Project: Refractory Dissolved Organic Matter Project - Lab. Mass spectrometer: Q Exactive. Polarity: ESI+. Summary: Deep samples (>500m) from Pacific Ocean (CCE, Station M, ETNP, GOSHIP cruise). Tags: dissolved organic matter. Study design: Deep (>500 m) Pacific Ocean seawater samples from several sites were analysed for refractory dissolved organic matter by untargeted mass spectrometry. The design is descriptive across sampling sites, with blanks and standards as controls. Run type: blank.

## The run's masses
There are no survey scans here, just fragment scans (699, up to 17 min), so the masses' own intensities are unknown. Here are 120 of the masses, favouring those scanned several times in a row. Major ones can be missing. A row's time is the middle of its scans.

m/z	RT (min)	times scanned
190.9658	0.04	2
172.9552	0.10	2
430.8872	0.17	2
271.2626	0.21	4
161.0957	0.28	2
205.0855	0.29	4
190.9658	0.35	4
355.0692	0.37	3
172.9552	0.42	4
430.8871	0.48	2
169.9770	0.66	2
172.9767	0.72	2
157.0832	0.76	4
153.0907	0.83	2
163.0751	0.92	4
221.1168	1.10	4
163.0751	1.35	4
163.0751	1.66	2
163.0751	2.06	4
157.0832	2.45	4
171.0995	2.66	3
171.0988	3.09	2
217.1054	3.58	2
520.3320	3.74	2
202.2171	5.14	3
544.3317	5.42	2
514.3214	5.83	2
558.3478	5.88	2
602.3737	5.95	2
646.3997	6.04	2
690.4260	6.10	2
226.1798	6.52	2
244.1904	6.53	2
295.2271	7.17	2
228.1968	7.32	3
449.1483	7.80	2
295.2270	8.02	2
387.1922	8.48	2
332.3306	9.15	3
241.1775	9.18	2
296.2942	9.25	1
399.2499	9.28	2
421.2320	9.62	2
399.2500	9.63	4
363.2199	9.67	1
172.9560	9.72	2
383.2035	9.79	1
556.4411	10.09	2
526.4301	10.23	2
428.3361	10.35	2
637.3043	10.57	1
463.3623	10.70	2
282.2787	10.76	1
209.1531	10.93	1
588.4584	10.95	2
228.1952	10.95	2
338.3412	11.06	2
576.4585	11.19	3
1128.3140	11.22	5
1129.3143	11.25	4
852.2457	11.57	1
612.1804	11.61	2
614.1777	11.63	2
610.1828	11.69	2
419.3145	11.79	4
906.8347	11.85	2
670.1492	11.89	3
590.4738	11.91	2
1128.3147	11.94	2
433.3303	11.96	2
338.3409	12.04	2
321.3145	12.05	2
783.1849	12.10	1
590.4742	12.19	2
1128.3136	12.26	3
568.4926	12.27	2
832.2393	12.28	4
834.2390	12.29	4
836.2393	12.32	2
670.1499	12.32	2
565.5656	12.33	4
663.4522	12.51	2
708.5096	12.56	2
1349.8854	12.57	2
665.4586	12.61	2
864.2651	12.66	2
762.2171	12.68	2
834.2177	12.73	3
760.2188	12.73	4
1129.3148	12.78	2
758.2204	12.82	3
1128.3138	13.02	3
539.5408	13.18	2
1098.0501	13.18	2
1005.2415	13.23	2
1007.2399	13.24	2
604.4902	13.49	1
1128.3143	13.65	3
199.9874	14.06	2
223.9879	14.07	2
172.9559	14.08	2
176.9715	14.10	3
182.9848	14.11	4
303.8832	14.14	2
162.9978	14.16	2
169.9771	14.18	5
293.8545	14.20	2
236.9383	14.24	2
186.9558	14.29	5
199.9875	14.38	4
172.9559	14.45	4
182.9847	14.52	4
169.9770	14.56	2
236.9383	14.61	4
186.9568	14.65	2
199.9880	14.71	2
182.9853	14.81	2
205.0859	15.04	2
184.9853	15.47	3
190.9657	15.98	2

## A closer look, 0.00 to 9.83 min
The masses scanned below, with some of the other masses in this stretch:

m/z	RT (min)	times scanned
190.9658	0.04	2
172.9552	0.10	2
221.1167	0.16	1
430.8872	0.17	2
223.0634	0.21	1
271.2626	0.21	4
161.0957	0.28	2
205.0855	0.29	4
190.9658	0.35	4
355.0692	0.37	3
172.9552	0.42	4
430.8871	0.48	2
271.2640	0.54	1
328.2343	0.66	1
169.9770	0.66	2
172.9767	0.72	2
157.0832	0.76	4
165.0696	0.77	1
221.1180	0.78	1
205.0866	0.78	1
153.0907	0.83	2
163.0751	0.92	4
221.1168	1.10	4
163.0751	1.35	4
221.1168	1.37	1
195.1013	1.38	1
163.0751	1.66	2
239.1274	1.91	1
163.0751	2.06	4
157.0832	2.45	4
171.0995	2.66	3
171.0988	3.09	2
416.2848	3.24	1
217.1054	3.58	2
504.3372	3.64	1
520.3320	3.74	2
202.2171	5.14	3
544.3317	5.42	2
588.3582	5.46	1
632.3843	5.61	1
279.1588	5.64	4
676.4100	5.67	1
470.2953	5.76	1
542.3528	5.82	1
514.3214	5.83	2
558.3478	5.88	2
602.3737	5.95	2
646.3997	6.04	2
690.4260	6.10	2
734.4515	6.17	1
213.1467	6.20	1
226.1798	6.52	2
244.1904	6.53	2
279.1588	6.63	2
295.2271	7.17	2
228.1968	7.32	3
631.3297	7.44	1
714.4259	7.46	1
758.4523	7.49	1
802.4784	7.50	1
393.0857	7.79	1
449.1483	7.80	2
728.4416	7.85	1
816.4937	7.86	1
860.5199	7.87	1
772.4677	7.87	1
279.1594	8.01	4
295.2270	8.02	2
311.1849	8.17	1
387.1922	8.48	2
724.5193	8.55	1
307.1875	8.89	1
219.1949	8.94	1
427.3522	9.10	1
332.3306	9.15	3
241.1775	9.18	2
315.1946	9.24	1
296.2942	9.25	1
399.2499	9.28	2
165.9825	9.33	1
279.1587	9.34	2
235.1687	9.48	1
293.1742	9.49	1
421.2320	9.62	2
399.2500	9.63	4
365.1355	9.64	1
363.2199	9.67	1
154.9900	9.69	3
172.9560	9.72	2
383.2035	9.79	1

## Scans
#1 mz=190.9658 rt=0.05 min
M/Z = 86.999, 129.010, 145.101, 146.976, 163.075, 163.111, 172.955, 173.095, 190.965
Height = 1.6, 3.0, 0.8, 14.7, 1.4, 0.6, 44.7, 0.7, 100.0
Likely formula C7H4Cl2O2 ([M+H]+, ion C7H5Cl2O2+). Likely class: Benzene and substituted derivatives.
Ranked candidates for C7H4Cl2O2 [M+H]+: 2,4-Dichlorobenzoic acid, O=C(O)c1ccc(Cl)cc1Cl, p=0.22 | 2,6-dichlorobenzoic acid, O=C(O)c1c(Cl)cccc1Cl, p=0.10 | 2,5-dichlorobenzoic acid, O=C(O)c1cc(Cl)ccc1Cl, p=0.09 | 3,4-dichlorobenzoic acid, O=C(O)c1ccc(Cl)c(Cl)c1, p=0.05 | 2,3-dichlorobenzoic acid, O=C(O)c1cccc(Cl)c1Cl, p=0.05 | something else, p=0.49
Peaks: m/z 190.965 precursor | m/z 172.955 C7H3Cl2O+ (H2O lost) | m/z 146.976 C6H5Cl2+ (CO2 lost)

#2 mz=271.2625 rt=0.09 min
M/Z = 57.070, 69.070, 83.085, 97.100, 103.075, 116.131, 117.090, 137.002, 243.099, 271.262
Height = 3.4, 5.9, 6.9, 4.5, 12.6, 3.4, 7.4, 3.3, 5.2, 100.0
Ion formula C17H35O2+; adduct and structure open.
Ranked candidates for C17H34O2 [M+H]+: Ethyl pentadecanoate, CCCCCCCCCCCCCCC(=O)OCC, p=0.13 | Methyl hexadecanoate, CCCCCCCCCCCCCCCC(=O)OC, p=0.08 | 2-hydroxyheptadecan-4-one, CCCCCCCCCCCCCC(=O)CC(C)O, p=0.05 | something else, p=0.74
Peaks: m/z 271.262 precursor | m/z 117.090 C6H13O2+ (C11H22 lost) | m/z 103.075 C5H11O2+ (C12H24 lost) | m/z 97.100 C7H13+ (C10H22O2 lost) | m/z 83.085 C6H11+ (C11H24O2 lost) | m/z 69.070 C5H9+ | m/z 57.070 C4H9+

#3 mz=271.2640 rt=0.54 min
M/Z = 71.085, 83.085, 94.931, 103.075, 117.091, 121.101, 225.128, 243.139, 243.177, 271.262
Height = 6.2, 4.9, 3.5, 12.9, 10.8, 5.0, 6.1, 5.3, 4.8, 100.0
Ion formula C17H35O2+; adduct and structure open. This scan alone may not settle the call.

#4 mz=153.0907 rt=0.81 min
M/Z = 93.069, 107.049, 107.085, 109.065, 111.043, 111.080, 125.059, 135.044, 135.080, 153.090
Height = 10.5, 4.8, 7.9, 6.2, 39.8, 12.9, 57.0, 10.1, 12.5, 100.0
Ion formula C9H13O2+; adduct and structure open.
Peaks: m/z 153.090 precursor | m/z 135.080 C9H11O+ (H2O lost) | m/z 125.059 C7H9O2+ (C2H4 lost) | m/z 111.080 C7H11O+ (C2H2O lost) | m/z 111.043 C6H7O2+ (C3H6 lost) | m/z 109.065 C7H9O+ (C2H4O lost) | m/z 107.085 C8H11+ (CH2O2 lost) | m/z 107.049 C7H7O+ (C2H6O lost) | m/z 93.069 C7H9+ (C2H4O2 lost)

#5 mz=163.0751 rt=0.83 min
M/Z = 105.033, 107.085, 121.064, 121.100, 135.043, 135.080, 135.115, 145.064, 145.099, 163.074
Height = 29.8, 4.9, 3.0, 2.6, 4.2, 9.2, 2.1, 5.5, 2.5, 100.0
Ion formula C10H11O2+; adduct and structure open.
Ranked candidates for C10H10O2 [M+H]+: Allyl benzoate, C=CCOC(=O)c1ccccc1, p=0.12 | Benzoylacetone, CC(=O)CC(=O)c1ccccc1, p=0.12 | something else, p=0.76
Peaks: m/z 163.074 precursor | m/z 145.064 C10H9O+ (H2O lost) | m/z 135.080 C9H11O+ (CO lost) | m/z 135.043 C8H7O2+ (C2H4 lost) | m/z 121.064 C8H9O+ (C2H2O lost) | m/z 107.085 C8H11+ (C2O2 lost) | m/z 105.033 C7H5O+ (C3H6O lost)

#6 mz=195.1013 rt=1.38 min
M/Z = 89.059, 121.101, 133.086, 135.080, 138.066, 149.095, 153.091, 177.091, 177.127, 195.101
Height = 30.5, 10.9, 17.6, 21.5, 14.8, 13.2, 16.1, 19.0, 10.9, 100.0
Ion formula C11H15O3+; adduct and structure open.
Peaks: m/z 195.101 precursor | m/z 177.091 C11H13O2+ (H2O lost) | m/z 153.091 C9H13O2+ (C2H2O lost) | m/z 149.095 C10H13O+ (CH2O2 lost) | m/z 135.080 C9H11O+ (C2H4O2 lost) | m/z 121.101 C9H13+ (C2H2O3 lost)

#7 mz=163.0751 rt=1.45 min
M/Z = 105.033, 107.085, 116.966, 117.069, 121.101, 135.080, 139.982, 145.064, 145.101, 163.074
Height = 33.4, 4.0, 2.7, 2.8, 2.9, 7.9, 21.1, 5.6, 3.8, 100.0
Ion formula C10H11O2+; adduct and structure open.
Ranked candidates for C10H10O2 [M+H]+: Allyl benzoate, C=CCOC(=O)c1ccccc1, p=0.29 | Benzoylacetone, CC(=O)CC(=O)c1ccccc1, p=0.17 | something else, p=0.54
Peaks: m/z 163.074 precursor | m/z 145.064 C10H9O+ (H2O lost) | m/z 135.080 C9H11O+ (CO lost) | m/z 117.069 C9H9+ (CH2O2 lost) | m/z 107.085 C8H11+ (C2O2 lost) | m/z 105.033 C7H5O+ (C3H6O lost)

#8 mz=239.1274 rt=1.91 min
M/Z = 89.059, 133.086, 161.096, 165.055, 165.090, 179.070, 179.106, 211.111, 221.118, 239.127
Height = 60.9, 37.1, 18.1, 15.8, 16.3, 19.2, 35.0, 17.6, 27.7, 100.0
Ion formula C13H19O4+; adduct and structure open.
Ranked candidates for C13H18O4 [M+H]+: COC(=O)CCC1(C)C2C=C(C(=O)O)CCC21, p=0.11 | 9-Hydroxylarone, CCC(O)C=C(C)c1cc(OC)c(C)c(=O)o1, p=0.04 | COC(=O)CCC12C=CC(O1)C(C)C(=O)C2C, p=0.04 | something else, p=0.81
Peaks: m/z 239.127 precursor | m/z 179.106 C11H15O2+ (C2H4O2 lost) | m/z 179.070 C10H11O3+ (C3H8O lost) | m/z 165.090 C10H13O2+ (C3H6O2 lost) | m/z 165.055 C9H9O3+ (C4H10O lost) | m/z 133.086 C6H13O3+ (C7H6O lost) | m/z 89.059 C4H9O2+ (C9H10O2 lost)

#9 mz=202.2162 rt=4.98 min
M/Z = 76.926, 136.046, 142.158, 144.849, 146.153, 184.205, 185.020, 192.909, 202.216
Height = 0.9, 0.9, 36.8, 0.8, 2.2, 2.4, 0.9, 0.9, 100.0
Likely formula C12H27NO ([M+H]+, ion C12H28NO+).
Peaks: m/z 202.216 precursor | m/z 184.205 C12H26N+ (H2O lost) | m/z 146.153 C8H20NO+ (C4H8 lost) | m/z 142.158 C9H20N+ (C3H8O lost)

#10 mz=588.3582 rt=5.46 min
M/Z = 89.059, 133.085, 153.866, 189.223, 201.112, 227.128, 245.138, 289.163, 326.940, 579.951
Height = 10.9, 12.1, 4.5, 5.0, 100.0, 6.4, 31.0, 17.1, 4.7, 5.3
Likely formula C26H50O13 ([M+NH4]+, ion C26H54NO13+). Likely class: Fatty Acyls.
Ranked candidates for C26H50O13 [M+NH4]+: O=C(CCCCCCC(=O)OCCOCCOCCOCCOCCO)OCCOCCOCCOCCO (in silico), p=0.19 | something else, p=0.81
Peaks: m/z 289.163 C14H25O6+ | m/z 245.138 C12H21O5+ | m/z 201.112 C10H17O4+ | m/z 133.085 C6H13O3+ | m/z 89.059 C4H9O2+

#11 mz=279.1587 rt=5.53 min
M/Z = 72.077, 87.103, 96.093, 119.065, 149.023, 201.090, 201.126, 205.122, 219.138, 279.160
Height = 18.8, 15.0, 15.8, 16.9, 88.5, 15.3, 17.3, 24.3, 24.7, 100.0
Ion formula C16H23O4+; adduct and structure open. Likely class: Benzene and substituted derivatives.
Peaks: m/z 279.160 precursor | m/z 219.138 C14H19O2+ (C2H4O2 lost) | m/z 205.122 C13H17O2+ (C3H6O2 lost) | m/z 201.126 C14H17O+ (C2H6O3 lost) | m/z 201.090 C13H13O2+ | m/z 149.023 C8H5O3+ (C8H18O lost)

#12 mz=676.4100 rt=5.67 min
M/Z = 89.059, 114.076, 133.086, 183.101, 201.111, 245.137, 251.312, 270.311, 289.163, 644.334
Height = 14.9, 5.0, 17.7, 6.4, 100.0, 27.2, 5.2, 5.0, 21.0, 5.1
Likely formula C30H58O15 ([M+NH4]+, ion C30H62NO15+).
Ranked candidates for C30H58O15 [M+NH4]+: O=C(O)CCCCCCC(=O)OCCOCCOCCOCCOCCOCCOCCOCCOCCOCCOCCO (in silico), p=0.21 | something else, p=0.79
Peaks: m/z 289.163 C14H25O6+ | m/z 245.137 C12H21O5+ | m/z 201.111 C10H17O4+ | m/z 183.101 C10H15O3+ | m/z 133.086 C6H13O3+ | m/z 89.059 C4H9O2+

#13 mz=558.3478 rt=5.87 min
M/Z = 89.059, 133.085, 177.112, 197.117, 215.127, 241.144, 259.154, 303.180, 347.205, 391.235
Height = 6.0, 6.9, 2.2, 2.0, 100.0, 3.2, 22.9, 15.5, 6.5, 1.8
Likely formula C25H48O12 ([M+NH4]+, ion C25H52NO12+).
Ranked candidates for C25H48O12 [M+NH4]+: O=C(O)CCCCCCCC(=O)OCCOCCOCCOCCOCCOCCOCCOCCO (in silico), p=0.13 | O=C(CCCCCCCC(=O)OCCOCCOCCOCCO)OCCOCCOCCOCCO (in silico), p=0.09 | something else, p=0.78
Peaks: m/z 303.180 C15H27O6+ | m/z 259.154 C13H23O5+ | m/z 215.127 C11H19O4+ | m/z 133.085 C6H13O3+ | m/z 89.059 C4H9O2+

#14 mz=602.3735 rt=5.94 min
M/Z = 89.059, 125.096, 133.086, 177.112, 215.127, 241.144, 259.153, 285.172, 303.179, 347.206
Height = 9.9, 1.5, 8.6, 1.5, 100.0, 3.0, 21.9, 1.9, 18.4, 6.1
Likely formula C27H52O13 ([M+NH4]+, ion C27H56NO13+).
Ranked candidates for C27H52O13 [M+NH4]+: O=C(O)CCCCCCCC(=O)OCCOCCOCCOCCOCCOCCOCCOCCOCCO (in silico), p=0.15 | O=C(CCCCCCCC(=O)OCCOCCOCCOCCOCCO)OCCOCCOCCOCCO (in silico), p=0.07 | something else, p=0.78
Peaks: m/z 303.179 C15H27O6+ | m/z 259.153 C13H23O5+ | m/z 215.127 C11H19O4+ | m/z 133.086 C6H13O3+ | m/z 89.059 C4H9O2+

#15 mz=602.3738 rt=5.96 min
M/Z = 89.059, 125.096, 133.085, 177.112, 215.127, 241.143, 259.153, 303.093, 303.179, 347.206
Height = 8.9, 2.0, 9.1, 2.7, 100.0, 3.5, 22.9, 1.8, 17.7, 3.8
Likely formula C27H52O13 ([M+NH4]+, ion C27H56NO13+).
Ranked candidates for C27H52O13 [M+NH4]+: O=C(O)CCCCCCCC(=O)OCCOCCOCCOCCOCCOCCOCCOCCOCCO (in silico), p=0.15 | O=C(CCCCCCCC(=O)OCCOCCOCCOCCOCCO)OCCOCCOCCOCCO (in silico), p=0.07 | something else, p=0.78
Peaks: m/z 303.179 C15H27O6+ | m/z 259.153 C13H23O5+ | m/z 215.127 C11H19O4+ | m/z 133.085 C6H13O3+ | m/z 89.059 C4H9O2+

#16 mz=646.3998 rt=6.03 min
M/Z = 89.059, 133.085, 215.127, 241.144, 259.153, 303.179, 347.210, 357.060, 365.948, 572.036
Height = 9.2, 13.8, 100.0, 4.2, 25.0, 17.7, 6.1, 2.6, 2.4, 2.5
Likely formula C29H56O14 ([M+NH4]+, ion C29H60NO14+).
Ranked candidates for C29H56O14 [M+NH4]+: O=C(O)CCCCCCCC(=O)OCCOCCOCCOCCOCCOCCOCCOCCOCCOCCO (in silico), p=0.16 | something else, p=0.84
Peaks: m/z 303.179 C15H27O6+ | m/z 259.153 C13H23O5+ | m/z 215.127 C11H19O4+ | m/z 133.085 C6H13O3+ | m/z 89.059 C4H9O2+

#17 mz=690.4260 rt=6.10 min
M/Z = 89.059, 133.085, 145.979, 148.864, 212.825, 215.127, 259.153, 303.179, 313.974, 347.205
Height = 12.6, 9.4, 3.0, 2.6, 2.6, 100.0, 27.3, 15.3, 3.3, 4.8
Likely formula C31H60O15 ([M+NH4]+, ion C31H64NO15+).
Ranked candidates for C31H60O15 [M+NH4]+: O=C(O)CCCCCCCC(=O)OCCOCCOCCOCCOCCOCCOCCOCCOCCOCCOCCO (in silico), p=0.20 | something else, p=0.80
Peaks: m/z 347.205 C17H31O7+ | m/z 303.179 C15H27O6+ | m/z 259.153 C13H23O5+ | m/z 215.127 C11H19O4+ | m/z 133.085 C6H13O3+ | m/z 89.059 C4H9O2+

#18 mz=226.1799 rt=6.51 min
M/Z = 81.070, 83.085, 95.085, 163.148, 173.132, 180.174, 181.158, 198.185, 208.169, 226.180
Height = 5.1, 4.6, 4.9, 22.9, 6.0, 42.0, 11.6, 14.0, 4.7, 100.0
Ion formula C13H24NO2+; adduct and structure open.
Peaks: m/z 226.180 precursor | m/z 208.169 C13H22NO+ (H2O lost) | m/z 198.185 C12H24NO+ (CO lost) | m/z 181.158 C12H21O+ (CH3NO lost) | m/z 180.174 C12H22N+ (CH2O2 lost) | m/z 173.132 C13H17+ (2 H2O + NH3 lost) | m/z 163.148 C12H19+ (CH5NO2 lost) | m/z 95.085 C7H11+ (C6H13NO2 lost) | m/z 83.085 C6H11+ (C7H13NO2 lost) | m/z 81.070 C6H9+ (C7H15NO2 lost)

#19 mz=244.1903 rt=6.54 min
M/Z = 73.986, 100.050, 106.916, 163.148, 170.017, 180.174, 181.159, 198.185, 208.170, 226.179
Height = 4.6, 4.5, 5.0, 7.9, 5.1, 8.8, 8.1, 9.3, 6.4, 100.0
Likely formula C13H25NO3 ([M+H]+, ion C13H26NO3+).
Ranked candidates for C13H25NO3 [M+H]+: 13-amino-13-oxotridecanoic acid, NC(=O)CCCCCCCCCCCC(=O)O (in silico), p=0.08 | N-Undecanoylglycine, CCCCCCCCCCC(=O)NCC(=O)O, p=0.05 | NCCCC(=O)CCCCCCCCC(=O)O (in silico), p=0.04 | something else, p=0.83
Peaks: m/z 226.179 C13H24NO2+ (H2O lost) | m/z 198.185 C12H24NO+ (CH2O2 lost) | m/z 181.159 C12H21O+ (CH5NO2 lost) | m/z 180.174 C12H22N+ (CH2O2 + H2O lost) | m/z 163.148 C12H19+ | m/z 73.986 CNO3+ (C12H26 lost)

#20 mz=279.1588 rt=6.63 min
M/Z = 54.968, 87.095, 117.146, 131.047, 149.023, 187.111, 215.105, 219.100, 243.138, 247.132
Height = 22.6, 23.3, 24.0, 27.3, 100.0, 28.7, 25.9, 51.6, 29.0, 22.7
Ion formula C16H23O4+; adduct and structure open. Likely class: Benzene and substituted derivatives.
Ranked candidates for C16H22O4 [M+H]+: Octyl hydrogen phthalate, CCCCCCCCOC(=O)c1ccccc1C(=O)O, p=0.13 | Diisobutyl phthalate, CC(C)COC(=O)c1ccccc1C(=O)OCC(C)C, p=0.05 | Dibutyl phthalate, CCCCOC(=O)c1ccccc1C(=O)OCCCC, p=0.04 | 2-Methyl butyl propyl phthalate, CCCOC(=O)c1ccccc1C(=O)OCC(C)CC, p=0.04 | something else, p=0.74
Peaks: m/z 247.132 C15H19O3+ (CH4O lost) | m/z 219.100 C13H15O3+ (C3H8O lost) | m/z 215.105 C14H15O2+ | m/z 187.111 C13H15O+ (C3H8O3 lost) | m/z 149.023 C8H5O3+ (C8H18O lost)

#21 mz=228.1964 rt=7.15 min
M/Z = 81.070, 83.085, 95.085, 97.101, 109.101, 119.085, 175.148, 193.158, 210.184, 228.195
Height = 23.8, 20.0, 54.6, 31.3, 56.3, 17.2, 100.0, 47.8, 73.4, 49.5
Ion formula C13H26NO2+; adduct and structure open. Likely class: Fatty Acyls.
Peaks: m/z 228.195 precursor | m/z 210.184 C13H24NO+ (H2O lost) | m/z 193.158 C13H21O+ (H2O + NH3 lost) | m/z 175.148 C13H19+ (2 H2O + NH3 lost) | m/z 119.085 C9H11+ | m/z 109.101 C8H13+ (C5H13NO2 lost) | m/z 97.101 C7H13+ (C6H13NO2 lost) | m/z 95.085 C7H11+ (C6H15NO2 lost) | m/z 83.085 C6H11+ (C7H15NO2 lost) | m/z 81.070 C6H9+ (C7H17NO2 lost)

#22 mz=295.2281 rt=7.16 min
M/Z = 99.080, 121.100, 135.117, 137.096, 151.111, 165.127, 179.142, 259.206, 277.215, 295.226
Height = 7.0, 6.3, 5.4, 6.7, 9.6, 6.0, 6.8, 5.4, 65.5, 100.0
Fragments with one fitting formula: 165.127 C11H17O+, 151.111 C10H15O+, 137.096 C9H13O+, 135.117 C10H15+, 99.080 C6H11O+.

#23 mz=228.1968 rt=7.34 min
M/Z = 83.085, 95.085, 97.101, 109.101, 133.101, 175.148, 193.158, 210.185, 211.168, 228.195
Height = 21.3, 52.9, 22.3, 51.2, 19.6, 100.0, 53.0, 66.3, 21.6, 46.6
Fragments with one fitting formula: 109.101 C8H13+, 97.101 C7H13+, 95.085 C7H11+, 83.085 C6H11+.

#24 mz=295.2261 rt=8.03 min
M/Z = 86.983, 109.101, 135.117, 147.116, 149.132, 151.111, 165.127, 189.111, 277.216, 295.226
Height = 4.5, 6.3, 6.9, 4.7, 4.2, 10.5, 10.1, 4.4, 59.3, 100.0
Ion formula C18H31O3+; adduct and structure open.
Peaks: m/z 295.226 precursor | m/z 277.216 C18H29O2+ (H2O lost) | m/z 165.127 C11H17O+ (C7H14O2 lost) | m/z 151.111 C10H15O+ (C8H16O2 lost) | m/z 149.132 C11H17+ (C7H14O3 lost) | m/z 147.116 C11H15+ (C7H16O3 lost) | m/z 135.117 C10H15+ (C8H16O3 lost) | m/z 109.101 C8H13+ (C10H18O3 lost)

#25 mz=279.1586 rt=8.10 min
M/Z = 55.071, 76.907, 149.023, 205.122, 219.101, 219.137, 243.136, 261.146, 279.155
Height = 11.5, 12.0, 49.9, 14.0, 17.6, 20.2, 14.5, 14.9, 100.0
Likely formula C16H22O4 ([M+H]+, ion C16H23O4+). Likely class: Benzene and substituted derivatives.
Ranked candidates for C16H22O4 [M+H]+: Octyl hydrogen phthalate, CCCCCCCCOC(=O)c1ccccc1C(=O)O, p=0.21 | Diisobutyl phthalate, CC(C)COC(=O)c1ccccc1C(=O)OCC(C)C, p=0.04 | something else, p=0.75
Peaks: m/z 279.155 precursor | m/z 243.136 C16H19O2+ (2 H2O lost) | m/z 219.137 C14H19O2+ (C2H4O2 lost) | m/z 219.101 C13H15O3+ (C3H8O lost) | m/z 205.122 C13H17O2+ (C3H6O2 lost) | m/z 149.023 C8H5O3+ (C8H18O lost)

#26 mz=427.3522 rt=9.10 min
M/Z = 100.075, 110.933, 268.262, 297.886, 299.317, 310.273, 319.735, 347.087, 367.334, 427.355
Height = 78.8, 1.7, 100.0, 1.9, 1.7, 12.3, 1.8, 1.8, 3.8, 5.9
Ion formula C24H47N2O4+; adduct and structure open.
Peaks: m/z 427.355 precursor | m/z 310.273 C19H36NO2+ (C5H11NO2 lost) | m/z 268.262 C17H34NO+ (C7H13NO3 lost) | m/z 100.075 C5H10NO+

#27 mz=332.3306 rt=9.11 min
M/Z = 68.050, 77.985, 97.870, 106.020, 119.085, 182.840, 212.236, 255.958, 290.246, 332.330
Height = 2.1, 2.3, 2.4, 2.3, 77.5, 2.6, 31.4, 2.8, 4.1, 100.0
Ion formula C23H42N+; adduct and structure open. Likely class: Benzene and substituted derivatives.
Ranked candidates for C23H42N [M]+: dodecyl-[(4-ethylphenyl)methyl]-dimethylazanium, CCCCCCCCCCCC[N+](C)(C)Cc1ccc(CC)cc1, p=0.12 | dodecyl-[(3-ethylphenyl)methyl]-dimethylazanium, CCCCCCCCCCCC[N+](C)(C)Cc1cccc(CC)c1, p=0.06 | dodecyl-[(2-ethylphenyl)methyl]-dimethylazanium, CCCCCCCCCCCC[N+](C)(C)Cc1ccccc1CC, p=0.03 | something else, p=0.79
Peaks: m/z 332.330 precursor | m/z 212.236 C14H30N+ (C9H12 lost) | m/z 119.085 C9H11+

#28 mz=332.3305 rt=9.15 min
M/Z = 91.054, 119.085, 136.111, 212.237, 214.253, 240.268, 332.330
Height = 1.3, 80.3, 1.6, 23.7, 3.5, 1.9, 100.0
Ion formula C23H42N+; adduct and structure open. Likely class: Benzene and substituted derivatives.
Peaks: m/z 332.330 precursor | m/z 214.253 C14H32N+ (C9H10 lost) | m/z 212.237 C14H30N+ (C9H12 lost) | m/z 119.085 C9H11+

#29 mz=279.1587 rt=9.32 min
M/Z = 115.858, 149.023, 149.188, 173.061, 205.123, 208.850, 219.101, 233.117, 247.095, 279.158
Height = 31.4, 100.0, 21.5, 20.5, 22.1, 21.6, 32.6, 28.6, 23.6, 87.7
Tentative composition C16H23O4+.

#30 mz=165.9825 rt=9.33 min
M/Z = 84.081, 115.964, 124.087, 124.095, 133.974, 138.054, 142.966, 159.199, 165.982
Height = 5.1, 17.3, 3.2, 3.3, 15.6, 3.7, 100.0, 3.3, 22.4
Likely inorganic or metal-containing ion.

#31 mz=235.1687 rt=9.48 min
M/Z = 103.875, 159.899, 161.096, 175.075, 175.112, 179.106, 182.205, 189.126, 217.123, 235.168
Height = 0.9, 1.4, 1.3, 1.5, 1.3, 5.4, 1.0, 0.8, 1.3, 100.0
Tentative composition C15H23O2+.

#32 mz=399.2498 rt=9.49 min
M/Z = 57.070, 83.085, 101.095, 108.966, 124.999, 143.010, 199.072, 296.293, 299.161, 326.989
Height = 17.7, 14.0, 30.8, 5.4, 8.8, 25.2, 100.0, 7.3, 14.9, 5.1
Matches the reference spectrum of Tri(butoxyethyl)phosphate. Formula C18H39O7P, ion [M+H]+, structure CCCCOCCOP(=O)(OCCOCCCC)OCCOCCCC. (Organic acids and derivatives > Organic phosphoric acids and derivatives).
Peaks: m/z 299.161 C12H28O6P+ (*OP(=O)(OCCOCCCC)OCCOCCCC) | m/z 199.072 C6H16O5P+ | m/z 143.010 C2H8O5P+ | m/z 124.999 C2H6O4P+ | m/z 101.095 C6H13O+ (*CCOCCCC) | m/z 83.085 C6H11+ | m/z 57.070 C4H9+ (*CCCC)

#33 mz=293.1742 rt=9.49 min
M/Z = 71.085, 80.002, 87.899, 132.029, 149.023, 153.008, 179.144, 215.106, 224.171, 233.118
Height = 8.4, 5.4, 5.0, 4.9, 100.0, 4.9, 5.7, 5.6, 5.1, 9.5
Ion formula C17H25O4+; adduct and structure open. Likely class: Benzene and substituted derivatives.
Ranked candidates for C17H24O4 [M+H]+: monoisononyl phthalate, CC(C)CCCCCCOC(=O)c1ccccc1C(=O)O, p=0.16 | 2-(3-methyloctan-4-yloxycarbonyl)benzoic acid, CCCCC(OC(=O)c1ccccc1C(=O)O)C(C)CC, p=0.10 | 2-nonoxycarbonylbenzoic acid, CCCCCCCCCOC(=O)c1ccccc1C(=O)O, p=0.06 | 2-(6-methyloctoxycarbonyl)benzoic acid, CCC(C)CCCCCOC(=O)c1ccccc1C(=O)O, p=0.05 | 2-(4,6-dimethylheptoxycarbonyl)benzoic acid, CC(C)CC(C)CCCOC(=O)c1ccccc1C(=O)O, p=0.04 | something else, p=0.59
Peaks: m/z 215.106 C14H15O2+ | m/z 149.023 C8H5O3+ (C9H20O lost) | m/z 71.085 C5H11+

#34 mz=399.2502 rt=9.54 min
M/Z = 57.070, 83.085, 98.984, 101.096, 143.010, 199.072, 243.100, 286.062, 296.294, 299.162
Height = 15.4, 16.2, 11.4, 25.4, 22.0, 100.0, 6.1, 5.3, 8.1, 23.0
[M+H]+, C18H39O7P, C(COCCCC)OP(=O)(OCCOCCCC)OCCOCCCC, Tri(butoxyethyl)phosphate [level 2]. Belongs to Organic acids and derivatives / Organic phosphoric acids and derivatives.
Peaks: m/z 199.072 C6H16O5P+ | m/z 143.010 C2H8O5P+ | m/z 101.096 C6H13O+ (*CCOCCCC) | m/z 98.984 H4O4P+ | m/z 83.085 C6H11+ | m/z 57.070 C4H9+ (*CCCC)

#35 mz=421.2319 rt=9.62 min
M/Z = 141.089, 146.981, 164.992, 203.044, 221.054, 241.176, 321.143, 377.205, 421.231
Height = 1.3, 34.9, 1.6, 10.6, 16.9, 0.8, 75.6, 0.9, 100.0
Comes out with scan 32, and together they fit one molecule, C18H39O7P, as [M+H]+ there and [M+Na]+ here. That would make the ion C18H39NaO7P+.
Peaks: m/z 421.231 precursor | m/z 377.205 C16H35NaO6P+ (C2H4O lost) | m/z 321.143 C12H27NaO6P+ (C6H12O lost) | m/z 241.176 C12H26NaO3+ (C6H13O4P lost) | m/z 221.054 C6H15NaO5P+ | m/z 203.044 C6H13NaO4P+ | m/z 164.992 C2H7NaO5P+ | m/z 146.981 C2H5NaO4P+ | m/z 141.089 C6H14NaO2+

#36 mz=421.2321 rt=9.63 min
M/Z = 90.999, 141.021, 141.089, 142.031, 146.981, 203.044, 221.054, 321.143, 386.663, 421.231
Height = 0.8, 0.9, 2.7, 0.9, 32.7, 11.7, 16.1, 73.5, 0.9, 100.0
Elutes with scan 32, and the two masses fit one molecule, C18H39O7P, as [M+H]+ there and [M+Na]+ here. So this ion is probably C18H39NaO7P+.
Ranked candidates for C18H39O7P [M+Na]+: Tri(butoxyethyl)phosphate, CCCCOCCOP(=O)(OCCOCCCC)OCCOCCCC, p=0.17 | something else, p=0.83
Peaks: m/z 421.231 precursor | m/z 321.143 C12H27NaO6P+ (C6H12O lost) | m/z 221.054 C6H15NaO5P+ | m/z 203.044 C6H13NaO4P+ | m/z 146.981 C2H5NaO4P+

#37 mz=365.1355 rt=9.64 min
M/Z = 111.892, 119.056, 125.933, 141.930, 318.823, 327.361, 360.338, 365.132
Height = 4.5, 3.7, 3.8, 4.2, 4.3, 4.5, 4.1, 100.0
Tentative composition C20H22NaO5+. This scan alone may not settle the call.

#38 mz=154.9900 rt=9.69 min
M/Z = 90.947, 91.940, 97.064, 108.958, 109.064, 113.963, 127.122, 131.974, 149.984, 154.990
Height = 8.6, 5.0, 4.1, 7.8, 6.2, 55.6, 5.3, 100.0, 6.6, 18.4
Likely inorganic or metal-containing ion.

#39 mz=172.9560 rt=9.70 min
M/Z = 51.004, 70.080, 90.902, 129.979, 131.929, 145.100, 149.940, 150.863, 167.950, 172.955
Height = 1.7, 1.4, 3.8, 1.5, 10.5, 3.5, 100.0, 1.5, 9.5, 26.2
Likely inorganic or metal-containing ion.

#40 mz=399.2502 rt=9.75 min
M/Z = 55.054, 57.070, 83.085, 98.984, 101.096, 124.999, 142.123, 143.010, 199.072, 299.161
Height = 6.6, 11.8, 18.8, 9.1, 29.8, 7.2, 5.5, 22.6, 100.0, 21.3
Tri(butoxyethyl)phosphate, C18H39O7P, [M+H]+, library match (level 2). SMILES O(CCOCCCC)P(=O)(OCCOCCCC)OCCOCCCC. Compound class: Organic phosphoric acids and derivatives.
Peaks: m/z 299.161 C12H28O6P+ (C6H12O lost) | m/z 199.072 C6H16O5P+ | m/z 143.010 C2H8O5P+ | m/z 124.999 C2H6O4P+ | m/z 101.096 C6H13O+ | m/z 98.984 H4O4P+ | m/z 83.085 C6H11+ | m/z 57.070 C4H9+

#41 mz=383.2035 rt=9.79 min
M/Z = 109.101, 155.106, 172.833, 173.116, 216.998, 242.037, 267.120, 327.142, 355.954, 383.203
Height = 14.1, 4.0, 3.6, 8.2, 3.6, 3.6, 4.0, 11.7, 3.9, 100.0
Likely Tributyl citrate, CCCCOC(=O)CC(O)(CC(=O)OCCCC)C(=O)OCCCC (C18H32O7, [M+Na]+).

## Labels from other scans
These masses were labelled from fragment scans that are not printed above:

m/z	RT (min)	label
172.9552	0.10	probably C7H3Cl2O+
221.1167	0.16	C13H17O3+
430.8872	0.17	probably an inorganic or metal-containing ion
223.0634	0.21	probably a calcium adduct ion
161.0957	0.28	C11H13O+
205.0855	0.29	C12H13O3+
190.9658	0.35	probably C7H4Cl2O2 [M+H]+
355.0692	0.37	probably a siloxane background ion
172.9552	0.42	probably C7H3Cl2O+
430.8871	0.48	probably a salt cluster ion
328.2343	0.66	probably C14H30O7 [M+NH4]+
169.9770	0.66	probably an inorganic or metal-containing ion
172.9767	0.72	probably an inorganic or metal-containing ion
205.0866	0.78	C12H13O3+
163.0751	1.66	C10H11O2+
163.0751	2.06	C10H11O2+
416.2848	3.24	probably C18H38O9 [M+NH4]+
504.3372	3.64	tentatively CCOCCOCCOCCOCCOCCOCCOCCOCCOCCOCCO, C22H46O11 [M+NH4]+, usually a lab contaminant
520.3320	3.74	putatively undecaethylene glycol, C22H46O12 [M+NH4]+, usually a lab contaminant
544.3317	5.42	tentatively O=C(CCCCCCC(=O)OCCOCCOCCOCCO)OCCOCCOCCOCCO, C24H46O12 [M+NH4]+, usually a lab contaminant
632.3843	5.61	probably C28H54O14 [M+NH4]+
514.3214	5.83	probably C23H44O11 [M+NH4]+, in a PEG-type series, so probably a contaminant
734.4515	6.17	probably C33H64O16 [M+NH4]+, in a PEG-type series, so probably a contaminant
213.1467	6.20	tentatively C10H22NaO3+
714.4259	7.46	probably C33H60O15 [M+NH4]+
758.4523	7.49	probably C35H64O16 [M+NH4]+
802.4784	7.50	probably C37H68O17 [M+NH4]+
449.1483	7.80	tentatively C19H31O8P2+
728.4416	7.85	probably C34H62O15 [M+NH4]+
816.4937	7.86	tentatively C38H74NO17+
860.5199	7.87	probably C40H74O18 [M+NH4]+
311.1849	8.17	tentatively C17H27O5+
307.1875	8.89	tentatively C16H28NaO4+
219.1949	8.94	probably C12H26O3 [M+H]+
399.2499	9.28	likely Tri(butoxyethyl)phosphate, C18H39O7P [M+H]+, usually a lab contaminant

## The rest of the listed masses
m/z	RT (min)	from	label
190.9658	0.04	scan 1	probably C7H4Cl2O2 [M+H]+
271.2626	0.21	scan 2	C17H35O2+
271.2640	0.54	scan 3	probably C17H35O2+
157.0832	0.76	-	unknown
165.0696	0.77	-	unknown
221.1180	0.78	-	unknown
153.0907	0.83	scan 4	C9H13O2+
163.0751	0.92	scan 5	C10H11O2+
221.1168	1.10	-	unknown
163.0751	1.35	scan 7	C10H11O2+
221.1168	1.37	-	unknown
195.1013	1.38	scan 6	C11H15O3+
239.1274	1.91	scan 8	C13H19O4+
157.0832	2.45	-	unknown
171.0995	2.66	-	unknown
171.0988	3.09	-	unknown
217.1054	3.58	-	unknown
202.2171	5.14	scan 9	probably C12H27NO [M+H]+
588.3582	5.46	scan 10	probably C26H50O13 [M+NH4]+
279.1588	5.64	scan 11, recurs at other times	C16H23O4+ (perhaps background, or a peak's tail)
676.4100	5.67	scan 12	probably C30H58O15 [M+NH4]+
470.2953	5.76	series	likely a PEG-type polymer or detergent, one of a series 44.026 Da apart in neutral mass
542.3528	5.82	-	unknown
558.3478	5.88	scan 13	probably C25H48O12 [M+NH4]+, in a PEG-type series, so probably a contaminant
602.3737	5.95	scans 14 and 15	probably C27H52O13 [M+NH4]+, in a PEG-type series, so probably a contaminant
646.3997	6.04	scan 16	probably C29H56O14 [M+NH4]+, in a PEG-type series, so probably a contaminant
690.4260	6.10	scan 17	probably C31H60O15 [M+NH4]+, in a PEG-type series, so probably a contaminant
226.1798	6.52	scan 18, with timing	probably [M+H-H2O]+ of the molecule that gives 244.1904 (C13H25NO3)
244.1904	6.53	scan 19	probably C13H25NO3 [M+H]+
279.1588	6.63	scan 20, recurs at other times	C16H23O4+ (perhaps background, or a peak's tail)
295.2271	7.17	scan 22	unknown
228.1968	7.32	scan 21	C13H26NO2+
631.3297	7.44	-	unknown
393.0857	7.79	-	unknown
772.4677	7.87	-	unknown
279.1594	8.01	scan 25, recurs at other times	probably C16H22O4 [M+H]+ (perhaps background, or a peak's tail)
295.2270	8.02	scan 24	C18H31O3+
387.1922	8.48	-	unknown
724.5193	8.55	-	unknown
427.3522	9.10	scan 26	C24H47N2O4+
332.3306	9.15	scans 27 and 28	C23H42N+
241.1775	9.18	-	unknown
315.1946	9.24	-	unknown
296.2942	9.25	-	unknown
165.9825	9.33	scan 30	probably an inorganic or metal-containing ion
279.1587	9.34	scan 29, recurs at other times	tentatively C16H23O4+ (perhaps background, or a peak's tail)
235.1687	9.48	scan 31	tentatively C15H23O2+
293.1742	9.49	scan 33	C17H25O4+
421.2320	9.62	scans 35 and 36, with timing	probably [M+Na]+ of the molecule that gives 399.2500 (putatively Tri(butoxyethyl)phosphate), usually a lab contaminant
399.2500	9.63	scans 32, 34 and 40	putatively Tri(butoxyethyl)phosphate, C18H39O7P [M+H]+, usually a lab contaminant
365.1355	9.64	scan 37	tentatively C20H22NaO5+
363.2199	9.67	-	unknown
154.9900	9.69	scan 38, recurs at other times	probably an inorganic or metal-containing ion (perhaps background, or a peak's tail)
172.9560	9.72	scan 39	probably an inorganic or metal-containing ion
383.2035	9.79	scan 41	likely Tributyl citrate, C18H32O7 [M+Na]+, usually a lab contaminant

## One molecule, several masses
- At 6.53 min, 2 masses probably come from one molecule, C13H25NO3: 244.1904 [M+H]+ and 226.1798 [M+H-H2O]+.
- At 9.63 min, 2 masses probably come from one molecule, putatively Tri(butoxyethyl)phosphate (C18H39O7P), usually a lab contaminant: 399.2500 [M+H]+ and 421.2320 [M+Na]+.